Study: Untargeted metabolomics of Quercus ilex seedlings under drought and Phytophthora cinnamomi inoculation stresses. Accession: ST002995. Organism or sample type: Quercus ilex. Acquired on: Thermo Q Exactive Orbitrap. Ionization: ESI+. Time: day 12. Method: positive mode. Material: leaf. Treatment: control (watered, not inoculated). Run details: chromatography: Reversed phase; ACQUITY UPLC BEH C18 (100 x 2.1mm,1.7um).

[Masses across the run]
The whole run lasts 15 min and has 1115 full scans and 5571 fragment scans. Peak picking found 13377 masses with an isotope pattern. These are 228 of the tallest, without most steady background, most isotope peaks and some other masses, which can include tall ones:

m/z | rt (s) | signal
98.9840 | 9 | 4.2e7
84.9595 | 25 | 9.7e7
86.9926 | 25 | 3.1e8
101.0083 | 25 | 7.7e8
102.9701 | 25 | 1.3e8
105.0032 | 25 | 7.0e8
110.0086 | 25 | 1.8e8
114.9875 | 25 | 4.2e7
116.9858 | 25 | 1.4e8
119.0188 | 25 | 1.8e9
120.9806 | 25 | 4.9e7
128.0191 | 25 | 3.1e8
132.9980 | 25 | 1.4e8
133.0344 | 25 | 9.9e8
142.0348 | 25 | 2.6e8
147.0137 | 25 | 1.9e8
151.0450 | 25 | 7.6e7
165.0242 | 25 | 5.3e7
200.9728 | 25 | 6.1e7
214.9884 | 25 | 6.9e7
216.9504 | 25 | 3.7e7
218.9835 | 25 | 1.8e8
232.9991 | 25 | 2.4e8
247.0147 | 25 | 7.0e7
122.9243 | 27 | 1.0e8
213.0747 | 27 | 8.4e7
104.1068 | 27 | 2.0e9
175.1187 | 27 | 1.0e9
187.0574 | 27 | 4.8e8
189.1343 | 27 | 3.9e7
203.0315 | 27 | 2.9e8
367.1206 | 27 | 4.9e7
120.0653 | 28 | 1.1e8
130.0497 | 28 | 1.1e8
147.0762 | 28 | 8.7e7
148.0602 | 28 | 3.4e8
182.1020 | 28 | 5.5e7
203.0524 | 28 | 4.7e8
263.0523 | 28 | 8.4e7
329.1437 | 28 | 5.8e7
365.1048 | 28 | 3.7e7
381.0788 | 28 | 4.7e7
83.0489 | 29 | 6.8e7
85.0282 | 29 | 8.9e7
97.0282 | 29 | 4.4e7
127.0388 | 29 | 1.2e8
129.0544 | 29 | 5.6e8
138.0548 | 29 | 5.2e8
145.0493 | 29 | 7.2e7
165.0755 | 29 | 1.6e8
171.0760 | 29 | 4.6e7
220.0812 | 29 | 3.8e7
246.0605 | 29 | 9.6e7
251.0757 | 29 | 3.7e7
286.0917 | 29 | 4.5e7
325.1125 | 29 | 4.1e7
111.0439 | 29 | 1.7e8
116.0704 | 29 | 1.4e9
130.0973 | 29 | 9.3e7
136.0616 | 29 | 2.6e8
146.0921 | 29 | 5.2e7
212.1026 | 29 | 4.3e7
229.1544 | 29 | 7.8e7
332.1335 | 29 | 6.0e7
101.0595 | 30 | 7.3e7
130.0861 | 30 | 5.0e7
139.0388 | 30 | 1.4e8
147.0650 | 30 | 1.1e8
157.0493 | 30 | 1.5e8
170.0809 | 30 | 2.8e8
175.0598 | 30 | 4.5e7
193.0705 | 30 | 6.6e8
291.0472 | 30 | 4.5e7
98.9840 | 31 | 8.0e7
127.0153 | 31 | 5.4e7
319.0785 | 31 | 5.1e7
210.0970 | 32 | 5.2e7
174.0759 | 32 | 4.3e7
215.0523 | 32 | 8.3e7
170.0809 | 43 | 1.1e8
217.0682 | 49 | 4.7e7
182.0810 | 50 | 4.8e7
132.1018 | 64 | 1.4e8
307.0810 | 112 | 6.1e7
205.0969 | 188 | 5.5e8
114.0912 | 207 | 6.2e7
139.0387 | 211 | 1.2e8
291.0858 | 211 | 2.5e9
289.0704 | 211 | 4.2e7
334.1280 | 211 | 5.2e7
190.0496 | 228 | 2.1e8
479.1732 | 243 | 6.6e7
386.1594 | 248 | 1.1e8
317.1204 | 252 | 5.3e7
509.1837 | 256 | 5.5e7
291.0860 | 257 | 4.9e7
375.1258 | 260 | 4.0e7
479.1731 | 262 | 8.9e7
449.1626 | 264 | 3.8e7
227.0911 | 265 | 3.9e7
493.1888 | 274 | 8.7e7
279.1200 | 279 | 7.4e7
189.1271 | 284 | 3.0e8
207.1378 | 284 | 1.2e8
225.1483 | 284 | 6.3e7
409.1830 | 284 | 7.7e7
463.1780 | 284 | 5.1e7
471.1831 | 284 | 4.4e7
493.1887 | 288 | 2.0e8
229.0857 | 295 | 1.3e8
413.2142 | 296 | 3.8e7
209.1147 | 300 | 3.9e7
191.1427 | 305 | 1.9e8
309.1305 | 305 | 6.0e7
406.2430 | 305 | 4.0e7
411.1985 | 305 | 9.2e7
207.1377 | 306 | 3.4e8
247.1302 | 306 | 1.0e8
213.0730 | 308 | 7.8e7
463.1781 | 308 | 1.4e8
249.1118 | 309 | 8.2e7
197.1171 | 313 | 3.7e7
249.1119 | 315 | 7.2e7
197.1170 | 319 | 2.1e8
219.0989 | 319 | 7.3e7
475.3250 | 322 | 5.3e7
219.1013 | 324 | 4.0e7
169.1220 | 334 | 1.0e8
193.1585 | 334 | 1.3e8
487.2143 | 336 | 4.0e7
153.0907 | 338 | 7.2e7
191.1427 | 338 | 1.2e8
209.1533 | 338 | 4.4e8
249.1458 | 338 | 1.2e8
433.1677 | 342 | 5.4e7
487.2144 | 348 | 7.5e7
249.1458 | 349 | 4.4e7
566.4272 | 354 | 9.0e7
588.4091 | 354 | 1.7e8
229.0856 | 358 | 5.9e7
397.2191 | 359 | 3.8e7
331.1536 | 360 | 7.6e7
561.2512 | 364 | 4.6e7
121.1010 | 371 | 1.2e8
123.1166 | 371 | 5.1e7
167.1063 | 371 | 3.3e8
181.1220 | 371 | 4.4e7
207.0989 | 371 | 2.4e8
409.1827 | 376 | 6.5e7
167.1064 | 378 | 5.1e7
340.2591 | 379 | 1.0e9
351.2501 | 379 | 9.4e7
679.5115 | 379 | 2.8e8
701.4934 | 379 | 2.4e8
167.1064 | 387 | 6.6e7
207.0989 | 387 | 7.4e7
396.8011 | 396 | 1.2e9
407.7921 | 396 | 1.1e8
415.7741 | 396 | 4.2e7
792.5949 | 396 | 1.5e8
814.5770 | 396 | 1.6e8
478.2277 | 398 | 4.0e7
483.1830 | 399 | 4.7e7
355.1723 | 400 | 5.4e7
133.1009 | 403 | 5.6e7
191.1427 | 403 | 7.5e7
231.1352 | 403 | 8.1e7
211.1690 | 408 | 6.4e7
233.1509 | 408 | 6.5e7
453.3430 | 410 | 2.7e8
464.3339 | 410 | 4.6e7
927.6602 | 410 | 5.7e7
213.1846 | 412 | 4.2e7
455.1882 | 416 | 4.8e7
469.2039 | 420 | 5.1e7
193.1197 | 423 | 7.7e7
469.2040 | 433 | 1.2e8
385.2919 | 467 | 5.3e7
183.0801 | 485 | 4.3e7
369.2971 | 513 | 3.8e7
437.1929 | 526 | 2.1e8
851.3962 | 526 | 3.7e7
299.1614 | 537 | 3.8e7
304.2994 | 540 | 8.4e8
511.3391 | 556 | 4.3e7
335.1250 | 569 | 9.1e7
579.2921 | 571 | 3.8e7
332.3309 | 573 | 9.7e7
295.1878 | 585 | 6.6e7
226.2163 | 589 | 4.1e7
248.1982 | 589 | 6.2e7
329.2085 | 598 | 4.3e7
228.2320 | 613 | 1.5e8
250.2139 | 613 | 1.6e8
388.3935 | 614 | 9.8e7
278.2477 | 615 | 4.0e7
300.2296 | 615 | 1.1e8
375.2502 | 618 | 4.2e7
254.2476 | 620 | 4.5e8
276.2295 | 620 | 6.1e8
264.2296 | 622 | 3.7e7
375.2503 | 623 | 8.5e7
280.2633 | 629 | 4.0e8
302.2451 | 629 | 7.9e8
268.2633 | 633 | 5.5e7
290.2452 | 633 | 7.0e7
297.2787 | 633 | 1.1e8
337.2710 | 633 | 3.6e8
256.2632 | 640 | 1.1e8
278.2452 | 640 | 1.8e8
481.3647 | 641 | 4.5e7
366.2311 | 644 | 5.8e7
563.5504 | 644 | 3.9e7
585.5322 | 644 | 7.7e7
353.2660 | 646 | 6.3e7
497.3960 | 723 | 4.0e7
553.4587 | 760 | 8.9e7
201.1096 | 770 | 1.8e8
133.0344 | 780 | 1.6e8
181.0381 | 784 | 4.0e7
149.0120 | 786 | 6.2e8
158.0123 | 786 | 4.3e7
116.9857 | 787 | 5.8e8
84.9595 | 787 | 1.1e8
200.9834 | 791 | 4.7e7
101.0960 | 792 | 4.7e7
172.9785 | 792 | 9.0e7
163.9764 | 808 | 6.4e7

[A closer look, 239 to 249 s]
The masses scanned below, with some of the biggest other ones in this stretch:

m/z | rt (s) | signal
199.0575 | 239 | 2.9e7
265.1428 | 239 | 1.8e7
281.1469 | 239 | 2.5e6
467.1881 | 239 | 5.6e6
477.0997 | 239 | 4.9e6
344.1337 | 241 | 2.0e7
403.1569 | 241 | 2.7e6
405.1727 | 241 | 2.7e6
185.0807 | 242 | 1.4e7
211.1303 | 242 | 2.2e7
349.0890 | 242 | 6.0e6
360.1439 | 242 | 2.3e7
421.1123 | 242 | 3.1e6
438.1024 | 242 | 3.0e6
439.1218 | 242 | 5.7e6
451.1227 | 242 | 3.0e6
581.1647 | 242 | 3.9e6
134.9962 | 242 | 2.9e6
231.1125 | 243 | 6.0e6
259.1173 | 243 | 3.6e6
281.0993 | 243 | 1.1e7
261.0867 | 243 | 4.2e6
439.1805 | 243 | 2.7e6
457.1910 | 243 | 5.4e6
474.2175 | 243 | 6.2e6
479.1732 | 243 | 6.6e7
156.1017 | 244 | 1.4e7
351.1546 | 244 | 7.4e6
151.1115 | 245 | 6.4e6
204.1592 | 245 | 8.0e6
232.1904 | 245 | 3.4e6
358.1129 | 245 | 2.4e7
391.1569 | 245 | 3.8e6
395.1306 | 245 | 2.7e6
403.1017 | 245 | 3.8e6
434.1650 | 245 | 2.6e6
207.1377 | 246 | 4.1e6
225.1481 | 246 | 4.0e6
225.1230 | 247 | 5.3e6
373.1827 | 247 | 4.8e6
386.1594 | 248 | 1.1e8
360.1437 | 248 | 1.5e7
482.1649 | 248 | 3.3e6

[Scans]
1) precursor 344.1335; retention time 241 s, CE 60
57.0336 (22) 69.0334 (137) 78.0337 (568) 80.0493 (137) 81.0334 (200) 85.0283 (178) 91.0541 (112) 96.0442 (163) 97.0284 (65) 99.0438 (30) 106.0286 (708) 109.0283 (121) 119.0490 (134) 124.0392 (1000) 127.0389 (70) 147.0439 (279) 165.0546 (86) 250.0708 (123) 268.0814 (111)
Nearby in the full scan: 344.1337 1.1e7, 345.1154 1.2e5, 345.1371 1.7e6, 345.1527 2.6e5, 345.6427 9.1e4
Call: The ion is C15H22NO8+. This scan alone may not settle the call.
Annotated peaks: 69.0334: C4H5O+ | 78.0337: C5H4N+ | 80.0493: C5H6N+ | 81.0334: C5H5O+ | 85.0283: C4H5O2+ | 91.0541: C7H7+ | 96.0442: C5H6NO+ | 97.0284: C5H5O2+ | 106.0286: C6H4NO+ | 109.0283: C6H5O2+ | 119.0490: C8H7O+ | 124.0392: C6H6NO2+ | 127.0389: C6H7O3+ | 147.0439: C9H7O2+ | 165.0546: C9H9O3+ | 250.0708: C12H12NO5+ | 268.0814: C12H14NO6+ loss of C3H8O2

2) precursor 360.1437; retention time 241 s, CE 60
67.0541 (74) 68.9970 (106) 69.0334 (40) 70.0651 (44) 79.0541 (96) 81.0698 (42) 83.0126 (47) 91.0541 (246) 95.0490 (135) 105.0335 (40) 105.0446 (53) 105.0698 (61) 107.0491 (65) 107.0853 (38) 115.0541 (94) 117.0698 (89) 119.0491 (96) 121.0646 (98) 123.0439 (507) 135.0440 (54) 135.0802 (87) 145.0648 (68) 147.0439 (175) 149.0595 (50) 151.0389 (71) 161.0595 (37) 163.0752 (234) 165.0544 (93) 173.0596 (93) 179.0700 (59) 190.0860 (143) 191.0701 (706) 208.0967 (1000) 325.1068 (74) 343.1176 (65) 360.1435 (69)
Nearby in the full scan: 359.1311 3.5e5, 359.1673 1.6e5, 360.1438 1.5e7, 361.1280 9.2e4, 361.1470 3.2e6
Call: The ion is C19H22NO6+.
Annotated peaks: 67.0541: C5H7+ | 68.9970: C3HO2+ | 70.0651: C4H8N+ | 79.0541: C6H7+ | 81.0698: C6H9+ | 83.0126: C4H3O2+ | 91.0541: C7H7+ | 95.0490: C6H7O+ | 105.0335: C7H5O+ | 105.0698: C8H9+ | 107.0491: C7H7O+ | 115.0541: C9H7+ | 117.0698: C9H9+ | 119.0491: C8H7O+ | 121.0646: C8H9O+ | 123.0439: C7H7O2+ | 135.0440: C8H7O2+ | 135.0802: C9H11O+ | 145.0648: C10H9O+ | 147.0439: C9H7O2+ | 149.0595: C9H9O2+ | 151.0389: C8H7O3+ | 163.0752: C10H11O2+ | 165.0544: C9H9O3+ | 173.0596: C11H9O2+ | 179.0700: C10H11O3+ | 190.0860: C11H12NO2+ | 191.0701: C11H11O3+ | 208.0967: C11H14NO3+ | 325.1068: C19H17O5+ loss of H2O + NH3 | 343.1176: C19H19O6+ loss of NH3 | 360.1435: precursor

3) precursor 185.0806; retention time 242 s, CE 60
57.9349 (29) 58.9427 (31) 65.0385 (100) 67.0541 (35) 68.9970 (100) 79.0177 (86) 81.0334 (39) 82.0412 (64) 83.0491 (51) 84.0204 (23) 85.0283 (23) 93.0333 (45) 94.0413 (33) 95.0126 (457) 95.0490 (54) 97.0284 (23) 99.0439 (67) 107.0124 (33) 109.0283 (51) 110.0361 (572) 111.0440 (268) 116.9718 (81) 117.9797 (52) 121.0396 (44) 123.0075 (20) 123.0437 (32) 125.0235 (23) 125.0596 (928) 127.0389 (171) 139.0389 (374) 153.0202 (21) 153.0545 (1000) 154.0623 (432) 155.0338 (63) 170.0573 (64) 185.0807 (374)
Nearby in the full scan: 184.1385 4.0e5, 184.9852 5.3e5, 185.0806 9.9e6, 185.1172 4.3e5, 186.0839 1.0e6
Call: The ion is C9H13O4+.
Annotated peaks: 65.0385: C5H5+ | 68.9970: C3HO2+ | 79.0177: C5H3O+ | 83.0491: C5H7O+ | 93.0333: C6H5O+ loss of C3H8O3 | 95.0126: C5H3O2+ loss of C4H10O2 | 95.0490: C6H7O+ loss of C3H6O3 | 99.0439: C5H7O2+ loss of C4H6O2 | 109.0283: C6H5O2+ loss of C3H8O2 | 110.0361: C6H6O2+• | 111.0440: C6H7O2+ loss of C3H6O2 | 125.0596: C7H9O2+ loss of C2H4O2 | 127.0389: C6H7O3+ loss of C3H6O | 139.0389: C7H7O3+ loss of C2H6O | 153.0545: C8H9O3+ loss of CH4O | 154.0623: C8H10O3+• | 155.0338: C7H7O4+ loss of C2H6 | 185.0807: precursor

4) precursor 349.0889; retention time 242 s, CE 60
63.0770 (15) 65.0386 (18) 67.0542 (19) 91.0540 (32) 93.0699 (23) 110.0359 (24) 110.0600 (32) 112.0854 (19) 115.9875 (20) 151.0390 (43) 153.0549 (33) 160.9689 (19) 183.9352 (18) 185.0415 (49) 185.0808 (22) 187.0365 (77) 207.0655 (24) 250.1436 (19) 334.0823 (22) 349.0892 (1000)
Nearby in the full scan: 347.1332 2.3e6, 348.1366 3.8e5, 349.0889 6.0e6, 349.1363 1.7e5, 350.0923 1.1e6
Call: Tentative composition C15H18NaO8+.
Annotated peaks: 65.0386: C5H5+ | 67.0542: C5H7+ | 91.0540: C7H7+ | 93.0699: C7H9+ | 110.0359: C6H6O2+• | 151.0390: C8H7O3+ | 153.0549: C8H9O3+ | 185.0415: C6H10NaO5+ | 185.0808: C9H13O4+ | 187.0365: C9H8NaO3+ | 207.0655: C11H11O4+ | 349.0892: precursor

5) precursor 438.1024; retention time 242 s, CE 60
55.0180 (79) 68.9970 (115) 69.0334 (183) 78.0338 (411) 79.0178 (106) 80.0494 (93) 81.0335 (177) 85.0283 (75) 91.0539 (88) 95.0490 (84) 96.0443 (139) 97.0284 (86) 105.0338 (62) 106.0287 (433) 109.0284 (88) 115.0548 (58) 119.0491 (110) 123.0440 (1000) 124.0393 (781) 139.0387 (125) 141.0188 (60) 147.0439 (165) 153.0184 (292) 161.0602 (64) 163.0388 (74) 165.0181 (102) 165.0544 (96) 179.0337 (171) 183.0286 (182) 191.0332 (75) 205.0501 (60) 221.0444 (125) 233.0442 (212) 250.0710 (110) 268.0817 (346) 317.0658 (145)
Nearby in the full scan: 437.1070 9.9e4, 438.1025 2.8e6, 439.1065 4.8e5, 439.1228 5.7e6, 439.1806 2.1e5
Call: The ion is C19H20NO11+. This scan alone may not settle the call.
Annotated peaks: 55.0180: C3H3O+ | 68.9970: C3HO2+ | 69.0334: C4H5O+ | 78.0338: C5H4N+ | 79.0178: C5H3O+ | 80.0494: C5H6N+ | 81.0335: C5H5O+ | 85.0283: C4H5O2+ | 91.0539: C7H7+ | 95.0490: C6H7O+ | 96.0443: C5H6NO+ | 97.0284: C5H5O2+ | 105.0338: C7H5O+ | 106.0287: C6H4NO+ | 109.0284: C6H5O2+ | 115.0548: C9H7+ | 119.0491: C8H7O+ | 123.0440: C7H7O2+ | 124.0393: C6H6NO2+ | 139.0387: C7H7O3+ | 141.0188: C6H5O4+ | 147.0439: C9H7O2+ | 153.0184: C7H5O4+ | 161.0602: C10H9O2+ | 163.0388: C9H7O3+ | 165.0181: C8H5O4+ | 165.0544: C9H9O3+ | 179.0337: C9H7O4+ | 183.0286: C8H7O5+ | 191.0332: C10H7O4+ | 205.0501: C11H9O4+ | 221.0444: C11H9O5+ | 233.0442: C12H9O5+ | 250.0710: C12H12NO5+ | 268.0817: C12H14NO6+ | 317.0658: C16H13O7+

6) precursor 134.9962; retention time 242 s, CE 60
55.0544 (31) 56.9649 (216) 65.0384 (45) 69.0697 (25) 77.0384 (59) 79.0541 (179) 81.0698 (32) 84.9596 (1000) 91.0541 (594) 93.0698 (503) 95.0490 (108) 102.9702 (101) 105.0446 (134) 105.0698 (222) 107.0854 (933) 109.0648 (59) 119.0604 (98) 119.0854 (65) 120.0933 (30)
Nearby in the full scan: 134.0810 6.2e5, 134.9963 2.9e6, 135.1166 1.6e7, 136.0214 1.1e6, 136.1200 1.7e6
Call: Likely inorganic or metal-containing ion. This scan alone may not settle the call. The spectrum may be mixed.

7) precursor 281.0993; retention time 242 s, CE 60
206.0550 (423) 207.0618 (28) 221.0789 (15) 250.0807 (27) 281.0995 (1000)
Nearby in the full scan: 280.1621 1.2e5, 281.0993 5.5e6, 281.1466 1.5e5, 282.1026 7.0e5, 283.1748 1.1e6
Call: Ion C12H18NaO6+, likely [M+Na]+ of C12H18O6; structure open.
Annotated peaks: 206.0550: C9H11NaO4+• | 207.0618: C9H12NaO4+ loss of C3H6O2 | 281.0995: precursor
Chance of each structure for C12H18O6 [M+Na]+: 3-[4-(hydroxymethyl)-2,6-dimethoxyphenoxy]propane-1,2-diol, COc1cc(CO)cc(OC)c1OCC(O)CO: 0.12 | 3-(3,4,5-trimethoxyphenoxy)propane-1,2-diol, COc1cc(OCC(O)CO)cc(OC)c1OC: 0.04 | not listed: 0.84

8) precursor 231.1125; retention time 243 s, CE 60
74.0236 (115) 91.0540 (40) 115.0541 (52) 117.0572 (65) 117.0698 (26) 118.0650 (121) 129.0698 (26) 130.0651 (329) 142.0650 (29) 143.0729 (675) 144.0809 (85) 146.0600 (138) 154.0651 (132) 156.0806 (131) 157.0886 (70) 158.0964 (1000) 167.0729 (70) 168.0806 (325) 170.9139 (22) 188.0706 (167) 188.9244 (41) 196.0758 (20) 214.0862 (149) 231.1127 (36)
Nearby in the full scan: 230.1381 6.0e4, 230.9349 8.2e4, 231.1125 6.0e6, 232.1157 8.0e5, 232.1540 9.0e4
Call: Putatively Tetrahydroharman-3-carboxylic acid (C13H14N2O2, [M+H]+): CC1NC(C(=O)O)Cc2c1[nH]c1ccccc21.
Annotated peaks: 74.0236: C2H4NO2+ | 115.0541: C9H7+ | 117.0698: C9H9+ | 118.0650: C8H8N+ | 130.0651: C9H8N+ indolylmethyl (quinolinium) | 142.0650: C10H8N+ loss of C3H7NO2 | 143.0729: C10H9N+• | 144.0809: C10H10N+ loss of C3H5NO2 | 146.0600: C9H8NO+ loss of C4H7NO | 154.0651: C11H8N+ loss of C2H7NO2 | 156.0806: C11H10N+ loss of C2H5NO2 | 158.0964: C11H12N+ loss of C2H3NO2 | 168.0806: C12H10N+ loss of CH5NO2 | 188.0706: C11H10NO2+ loss of C2H5N | 196.0758: C13H10NO+ loss of H2O + NH3 | 214.0862: C13H12NO2+ loss of NH3 | 231.1127: precursor

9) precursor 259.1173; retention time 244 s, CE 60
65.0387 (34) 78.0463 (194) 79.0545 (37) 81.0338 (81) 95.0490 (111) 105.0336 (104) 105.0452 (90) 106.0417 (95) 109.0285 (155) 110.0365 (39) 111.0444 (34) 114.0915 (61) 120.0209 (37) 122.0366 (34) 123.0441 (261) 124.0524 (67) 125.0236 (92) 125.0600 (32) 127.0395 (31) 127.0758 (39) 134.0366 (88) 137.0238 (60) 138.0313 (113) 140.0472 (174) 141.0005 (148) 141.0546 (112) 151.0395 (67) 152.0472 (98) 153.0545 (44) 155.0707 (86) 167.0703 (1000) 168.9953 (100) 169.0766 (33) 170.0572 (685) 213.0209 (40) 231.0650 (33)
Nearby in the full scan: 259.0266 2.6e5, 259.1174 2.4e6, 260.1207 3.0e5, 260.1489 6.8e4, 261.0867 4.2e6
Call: Comes out with scan 7, and together they fit one molecule, C12H18O6, as [M+Na]+ there and [M+H]+ here. That would make the ion C12H19O6+.
Annotated peaks: 78.0463: C6H6+• | 81.0338: C5H5O+ | 95.0490: C6H7O+ | 105.0336: C7H5O+ | 109.0285: C6H5O2+ | 123.0441: C7H7O2+ | 125.0236: C6H5O3+ | 137.0238: C7H5O3+ | 138.0313: C7H6O3+• | 140.0472: C7H8O3+• | 141.0546: C7H9O3+ | 153.0545: C8H9O3+ | 155.0707: C8H11O3+ | 167.0703: C9H11O3+ loss of C3H8O3 | 170.0572: C8H10O4+•
Chance of each structure for C12H18O6 [M+H]+: 3-[4-(hydroxymethyl)-2,6-dimethoxyphenoxy]propane-1,2-diol, COc1cc(CO)cc(OC)c1OCC(O)CO: 0.28 | [4-methoxy-3,5-bis(methoxymethoxy)phenyl]methanol, COCOc1cc(CO)cc(OCOC)c1OC: 0.04 | COc1cc(CO)cc(OC)c1OC(CO)CO (in silico): 0.03 | not listed: 0.65

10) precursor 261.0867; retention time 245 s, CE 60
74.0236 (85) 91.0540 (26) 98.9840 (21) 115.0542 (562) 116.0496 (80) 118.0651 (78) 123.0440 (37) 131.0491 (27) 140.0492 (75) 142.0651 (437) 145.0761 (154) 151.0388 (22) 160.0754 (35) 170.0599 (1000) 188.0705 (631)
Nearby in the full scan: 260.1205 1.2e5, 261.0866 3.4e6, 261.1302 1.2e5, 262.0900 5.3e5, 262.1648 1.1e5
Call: Tentatively O=C(O)C1Cc2c([nH]c3ccccc23)C(C(=O)O)N1 (C13H12N2O4, [M+H]+).
Annotated peaks: 74.0236: C2H4NO2+ | 115.0542: C9H7+ | 116.0496: C8H6N+ | 118.0651: C8H8N+ | 140.0492: C10H6N+ | 142.0651: C10H8N+ | 145.0761: C9H9N2+ | 170.0599: C11H8NO+ loss of C2H5NO3 | 188.0705: C11H10NO2+ loss of C2H3NO2
Chance of each structure for C13H12N2O4 [M+H]+: O=C(O)C1Cc2c([nH]c3ccccc23)C(C(=O)O)N1: 0.57 | not listed: 0.43

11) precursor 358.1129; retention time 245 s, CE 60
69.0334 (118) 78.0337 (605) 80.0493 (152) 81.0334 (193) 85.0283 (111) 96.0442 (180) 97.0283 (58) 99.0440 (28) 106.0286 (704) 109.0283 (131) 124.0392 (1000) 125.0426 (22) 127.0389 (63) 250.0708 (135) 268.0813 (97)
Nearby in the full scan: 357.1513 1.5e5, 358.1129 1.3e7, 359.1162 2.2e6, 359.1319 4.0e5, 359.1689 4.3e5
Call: The ion is C15H20NO9+.
Annotated peaks: 69.0334: C4H5O+ | 78.0337: C5H4N+ | 80.0493: C5H6N+ | 81.0334: C5H5O+ | 85.0283: C4H5O2+ | 96.0442: C5H6NO+ | 97.0283: C5H5O2+ | 106.0286: C6H4NO+ | 109.0283: C6H5O2+ | 124.0392: C6H6NO2+ | 127.0389: C6H7O3+ | 250.0708: C12H12NO5+ | 268.0813: C12H14NO6+ loss of C3H6O3

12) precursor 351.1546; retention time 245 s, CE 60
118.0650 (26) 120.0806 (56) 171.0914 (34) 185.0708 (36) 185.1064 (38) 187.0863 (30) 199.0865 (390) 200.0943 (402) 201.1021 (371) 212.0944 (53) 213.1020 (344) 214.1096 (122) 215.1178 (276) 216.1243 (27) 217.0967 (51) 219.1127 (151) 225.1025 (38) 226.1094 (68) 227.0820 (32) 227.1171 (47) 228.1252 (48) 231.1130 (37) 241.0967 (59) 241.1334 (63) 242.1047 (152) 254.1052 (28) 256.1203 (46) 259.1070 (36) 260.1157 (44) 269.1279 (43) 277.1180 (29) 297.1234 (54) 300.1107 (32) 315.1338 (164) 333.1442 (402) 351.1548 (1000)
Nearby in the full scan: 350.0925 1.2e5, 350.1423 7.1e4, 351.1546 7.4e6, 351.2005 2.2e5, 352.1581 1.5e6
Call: Ion C17H23N2O6+, likely [M+H]+ of C17H22N2O6; structure open.
Annotated peaks: 118.0650: C8H8N+ | 120.0806: C8H10N+ | 171.0914: C11H11N2+ | 185.0708: C11H9N2O+ | 185.1064: C12H13N2+ | 187.0863: C11H11N2O+ | 199.0865: C12H11N2O+ | 200.0943: C12H12N2O+• | 201.1021: C12H13N2O+ | 212.0944: C13H12N2O+• | 213.1020: C13H13N2O+ | 214.1096: C13H14N2O+• | 215.1178: C13H15N2O+ | 217.0967: C12H13N2O2+ | 219.1127: C12H15N2O2+ | 225.1025: C14H13N2O+ | 226.1094: C14H14N2O+• | 227.1171: C14H15N2O+ | 228.1252: C14H16N2O+• | 231.1130: C13H15N2O2+ | 241.0967: C14H13N2O2+ | 241.1334: C15H17N2O+ | 242.1047: C14H14N2O2+• | 256.1203: C15H16N2O2+• | 259.1070: C14H15N2O3+ loss of C3H8O3 | 260.1157: C14H16N2O3+• | 269.1279: C16H17N2O2+ | 277.1180: C14H17N2O4+ loss of C3H6O2 | 297.1234: C17H17N2O3+ loss of 3 H2O | 315.1338: C17H19N2O4+ loss of 2 H2O | 333.1442: C17H21N2O5+ loss of H2O | 351.1548: precursor

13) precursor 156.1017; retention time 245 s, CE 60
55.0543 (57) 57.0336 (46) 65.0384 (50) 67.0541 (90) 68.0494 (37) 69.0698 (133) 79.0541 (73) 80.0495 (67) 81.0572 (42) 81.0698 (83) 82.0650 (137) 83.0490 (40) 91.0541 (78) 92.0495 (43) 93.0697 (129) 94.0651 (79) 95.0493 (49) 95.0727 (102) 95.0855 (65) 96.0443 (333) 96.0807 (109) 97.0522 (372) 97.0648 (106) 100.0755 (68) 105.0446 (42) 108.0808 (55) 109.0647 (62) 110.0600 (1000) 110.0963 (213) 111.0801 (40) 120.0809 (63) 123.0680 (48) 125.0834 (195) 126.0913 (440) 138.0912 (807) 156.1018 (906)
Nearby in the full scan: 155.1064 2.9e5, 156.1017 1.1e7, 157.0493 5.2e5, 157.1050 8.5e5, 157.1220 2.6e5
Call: Ion C8H14NO2+, likely [M+H]+ of C8H13NO2; structure open.
Annotated peaks: 55.0543: C4H7+ | 57.0336: C3H5O+ loss of C5H9NO | 65.0384: C5H5+ loss of C3H9NO2 | 67.0541: C5H7+ loss of C3H7NO2 | 69.0698: C5H9+ loss of C3H5NO2 | 79.0541: C6H7+ loss of C2H7NO2 | 80.0495: C5H6N+ loss of C3H8O2 | 81.0698: C6H9+ loss of C2H5NO2 | 82.0650: C5H8N+ loss of C3H6O2 | 83.0490: C5H7O+ loss of C3H7NO | 91.0541: C7H7+ | 92.0495: C6H6N+ | 93.0697: C7H9+ loss of CH5NO2 | 94.0651: C6H8N+ loss of C2H6O2 | 95.0493: C6H7O+ loss of C2H7NO | 95.0855: C7H11+ loss of CH3NO2 | 96.0443: C5H6NO+ loss of C3H8O | 96.0807: C6H10N+ loss of C2H4O2 | 97.0648: C6H9O+ loss of C2H5NO | 100.0755: C5H10NO+ loss of C3H4O | 108.0808: C7H10N+ loss of CH4O2 | 109.0647: C7H9O+ loss of CH5NO | 110.0600: C6H8NO+ loss of C2H6O | 110.0963: C7H12N+ loss of CH2O2 | 120.0809: C8H10N+ loss of 2 H2O | 126.0913: C7H12NO+ loss of CH2O | 138.0912: C8H12NO+ loss of H2O | 156.1018: precursor

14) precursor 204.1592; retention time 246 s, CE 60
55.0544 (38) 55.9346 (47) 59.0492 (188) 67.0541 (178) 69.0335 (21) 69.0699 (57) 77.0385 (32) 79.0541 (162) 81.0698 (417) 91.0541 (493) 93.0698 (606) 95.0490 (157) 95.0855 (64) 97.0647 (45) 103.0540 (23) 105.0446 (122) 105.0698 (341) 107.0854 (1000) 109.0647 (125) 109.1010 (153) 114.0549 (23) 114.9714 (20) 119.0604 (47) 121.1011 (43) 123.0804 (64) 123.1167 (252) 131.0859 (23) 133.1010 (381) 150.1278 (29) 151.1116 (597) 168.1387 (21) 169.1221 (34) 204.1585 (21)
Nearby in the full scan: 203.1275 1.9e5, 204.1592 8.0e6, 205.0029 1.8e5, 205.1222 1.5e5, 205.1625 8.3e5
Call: Ion C10H22NO3+, likely [M+NH4]+ of C10H18O3; structure open.
Annotated peaks: 59.0492: C3H7O+ | 67.0541: C5H7+ | 69.0699: C5H9+ | 79.0541: C6H7+ | 81.0698: C6H9+ | 91.0541: C7H7+ | 93.0698: C7H9+ | 95.0490: C6H7O+ | 95.0855: C7H11+ | 97.0647: C6H9O+ | 105.0698: C8H9+ | 107.0854: C8H11+ | 109.0647: C7H9O+ | 109.1010: C8H13+ | 121.1011: C9H13+ | 123.0804: C8H11O+ | 123.1167: C9H15+ | 133.1010: C10H13+ | 151.1116: C10H15O+ loss of 2 H2O + NH3 | 204.1585: precursor

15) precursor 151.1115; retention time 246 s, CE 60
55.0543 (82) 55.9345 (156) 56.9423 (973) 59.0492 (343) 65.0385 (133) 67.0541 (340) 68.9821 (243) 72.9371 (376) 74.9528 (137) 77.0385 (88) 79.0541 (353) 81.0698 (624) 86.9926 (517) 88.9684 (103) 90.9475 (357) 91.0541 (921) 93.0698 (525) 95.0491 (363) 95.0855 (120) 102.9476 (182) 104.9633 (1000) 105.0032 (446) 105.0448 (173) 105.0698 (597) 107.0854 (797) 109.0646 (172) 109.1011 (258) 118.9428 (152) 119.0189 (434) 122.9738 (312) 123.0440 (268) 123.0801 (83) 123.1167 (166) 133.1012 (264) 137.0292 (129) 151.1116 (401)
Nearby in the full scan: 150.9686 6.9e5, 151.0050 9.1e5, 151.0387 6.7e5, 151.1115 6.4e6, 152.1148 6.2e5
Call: The ion is C10H15O+.
Annotated peaks: 55.0543: C4H7+ loss of C6H8O | 59.0492: C3H7O+ loss of C7H8 | 65.0385: C5H5+ loss of C5H10O | 67.0541: C5H7+ loss of C5H8O | 77.0385: C6H5+ loss of C4H10O | 79.0541: C6H7+ loss of C4H8O | 81.0698: C6H9+ loss of C4H6O | 91.0541: C7H7+ loss of C3H8O | 93.0698: C7H9+ loss of C3H6O | 95.0491: C6H7O+ loss of C4H8 | 95.0855: C7H11+ loss of C3H4O | 105.0698: C8H9+ loss of C2H6O | 107.0854: C8H11+ loss of C2H4O | 109.0646: C7H9O+ loss of C3H6 | 109.1011: C8H13+ loss of C2H2O | 123.0801: C8H11O+ loss of C2H4 | 123.1167: C9H15+ loss of CO | 133.1012: C10H13+ loss of H2O | 151.1116: precursor

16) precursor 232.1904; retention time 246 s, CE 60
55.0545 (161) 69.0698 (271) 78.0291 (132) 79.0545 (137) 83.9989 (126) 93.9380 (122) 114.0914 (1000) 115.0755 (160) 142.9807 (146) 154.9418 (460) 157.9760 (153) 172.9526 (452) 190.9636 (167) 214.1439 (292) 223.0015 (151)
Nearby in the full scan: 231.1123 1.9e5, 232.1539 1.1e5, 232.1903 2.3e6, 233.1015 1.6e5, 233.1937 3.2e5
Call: Tentative composition C12H26NO3+. Some main peaks are unassigned, so the spectrum may be mixed.

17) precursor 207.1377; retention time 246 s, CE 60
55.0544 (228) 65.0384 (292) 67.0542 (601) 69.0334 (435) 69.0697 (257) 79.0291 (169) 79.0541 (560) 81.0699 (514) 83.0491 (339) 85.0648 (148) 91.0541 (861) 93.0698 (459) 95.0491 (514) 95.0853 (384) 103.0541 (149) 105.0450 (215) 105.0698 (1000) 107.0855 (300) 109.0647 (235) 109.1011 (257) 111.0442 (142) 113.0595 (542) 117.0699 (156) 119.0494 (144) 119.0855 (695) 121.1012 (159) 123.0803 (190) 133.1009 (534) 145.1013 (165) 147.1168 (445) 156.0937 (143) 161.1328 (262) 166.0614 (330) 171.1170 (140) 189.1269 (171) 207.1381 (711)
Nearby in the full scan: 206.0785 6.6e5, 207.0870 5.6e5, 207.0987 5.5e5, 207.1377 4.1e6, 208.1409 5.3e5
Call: The ion is C13H19O2+.
Annotated peaks: 55.0544: C4H7+ | 65.0384: C5H5+ | 67.0542: C5H7+ | 69.0334: C4H5O+ | 69.0697: C5H9+ | 79.0541: C6H7+ | 81.0699: C6H9+ | 83.0491: C5H7O+ | 85.0648: C5H9O+ | 91.0541: C7H7+ | 93.0698: C7H9+ | 95.0491: C6H7O+ | 95.0853: C7H11+ | 103.0541: C8H7+ | 105.0698: C8H9+ | 107.0855: C8H11+ | 109.0647: C7H9O+ loss of C6H10O | 109.1011: C8H13+ loss of C5H6O2 | 111.0442: C6H7O2+ loss of C7H12 | 113.0595: C6H9O2+ loss of C7H10 | 117.0699: C9H9+ loss of C4H10O2 | 119.0494: C8H7O+ loss of C5H12O | 119.0855: C9H11+ loss of C4H8O2 | 121.1012: C9H13+ loss of C4H6O2 | 123.0803: C8H11O+ loss of C5H8O | 133.1009: C10H13+ loss of C3H6O2 | 145.1013: C11H13+ loss of C2H6O2 | 147.1168: C11H15+ loss of C2H4O2 | 156.0937: C12H12+• | 161.1328: C12H17+ loss of CH2O2 | 171.1170: C13H15+ loss of 2 H2O | 189.1269: C13H17O+ loss of H2O | 207.1381: precursor

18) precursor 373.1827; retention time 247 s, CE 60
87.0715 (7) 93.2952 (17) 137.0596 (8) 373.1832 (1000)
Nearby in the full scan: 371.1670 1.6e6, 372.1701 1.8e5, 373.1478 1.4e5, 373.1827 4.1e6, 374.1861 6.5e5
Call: Tentative composition C16H30NaO8+. This scan alone may not settle the call.

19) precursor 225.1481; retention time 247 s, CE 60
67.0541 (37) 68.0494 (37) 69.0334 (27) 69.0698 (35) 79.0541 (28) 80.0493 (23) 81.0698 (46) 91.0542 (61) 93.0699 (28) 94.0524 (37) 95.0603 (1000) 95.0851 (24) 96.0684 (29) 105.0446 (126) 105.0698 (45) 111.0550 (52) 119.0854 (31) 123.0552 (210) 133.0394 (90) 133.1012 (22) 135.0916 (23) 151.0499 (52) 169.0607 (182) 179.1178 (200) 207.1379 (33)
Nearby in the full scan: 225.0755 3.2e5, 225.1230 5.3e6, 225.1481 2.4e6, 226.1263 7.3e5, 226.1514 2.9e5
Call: Ion C13H21O3+, likely [M+H]+ of C13H20O3; structure open. Some main peaks are unassigned, so the spectrum may be mixed. The spectrum may be mixed.

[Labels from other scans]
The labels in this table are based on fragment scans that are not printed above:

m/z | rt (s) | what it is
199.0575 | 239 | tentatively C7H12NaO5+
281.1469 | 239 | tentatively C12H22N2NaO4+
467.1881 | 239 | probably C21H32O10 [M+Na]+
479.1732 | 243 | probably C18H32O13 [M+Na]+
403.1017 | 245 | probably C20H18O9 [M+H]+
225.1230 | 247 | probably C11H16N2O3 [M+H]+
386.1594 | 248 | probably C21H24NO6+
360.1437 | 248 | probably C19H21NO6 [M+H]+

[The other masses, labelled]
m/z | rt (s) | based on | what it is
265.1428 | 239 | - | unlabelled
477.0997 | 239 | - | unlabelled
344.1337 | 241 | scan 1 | probably C15H22NO8+
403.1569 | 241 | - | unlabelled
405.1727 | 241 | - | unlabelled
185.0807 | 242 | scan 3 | C9H13O4+
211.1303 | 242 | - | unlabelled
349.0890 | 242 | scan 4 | tentatively C15H18NaO8+
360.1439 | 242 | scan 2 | C19H22NO6+
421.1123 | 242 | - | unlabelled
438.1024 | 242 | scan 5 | probably C19H20NO11+
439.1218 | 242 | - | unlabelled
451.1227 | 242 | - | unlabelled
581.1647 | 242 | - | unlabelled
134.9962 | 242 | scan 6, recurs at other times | probably an inorganic or metal-containing ion (perhaps background, or a peak's tail)
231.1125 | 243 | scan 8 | putatively Tetrahydroharman-3-carboxylic acid, C13H14N2O2 [M+H]+
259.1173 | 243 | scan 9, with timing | probably [M+H]+ of the molecule that gives 281.0993 (C12H18O6)
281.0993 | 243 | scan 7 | probably C12H18O6 [M+Na]+
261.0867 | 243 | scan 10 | tentatively O=C(O)C1Cc2c([nH]c3ccccc23)C(C(=O)O)N1, C13H12N2O4 [M+H]+
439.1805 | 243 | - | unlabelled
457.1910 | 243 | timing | probably [M+H]+ of the molecule that gives 479.1732 (C18H32O13)
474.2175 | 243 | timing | probably [M+NH4]+ of the molecule that gives 479.1732 (C18H32O13)
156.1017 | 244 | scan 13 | probably C8H13NO2 [M+H]+
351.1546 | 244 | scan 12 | probably C17H22N2O6 [M+H]+
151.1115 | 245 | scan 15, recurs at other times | C10H15O+ (perhaps background, or a peak's tail)
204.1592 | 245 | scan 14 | probably C10H18O3 [M+NH4]+
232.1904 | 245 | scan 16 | tentatively C12H26NO3+ (the spectrum may be mixed)
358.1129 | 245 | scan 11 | C15H20NO9+
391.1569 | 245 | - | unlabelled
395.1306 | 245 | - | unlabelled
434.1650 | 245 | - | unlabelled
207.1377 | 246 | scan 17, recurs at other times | C13H19O2+ (perhaps background, or a peak's tail)
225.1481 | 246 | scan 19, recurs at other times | probably C13H20O3 [M+H]+ (the spectrum may be mixed) (perhaps background, or a peak's tail)
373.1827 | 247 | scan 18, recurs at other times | tentatively C16H30NaO8+ (perhaps background, or a peak's tail)
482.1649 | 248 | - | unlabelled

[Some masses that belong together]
- At 243 s, 2 masses probably come from one molecule, C12H18O6: 281.0993 [M+Na]+ and 259.1173 [M+H]+.
- At 243 s, 3 masses probably come from one molecule, C18H32O13: 479.1732 [M+Na]+, 457.1910 [M+H]+ and 474.2175 [M+NH4]+.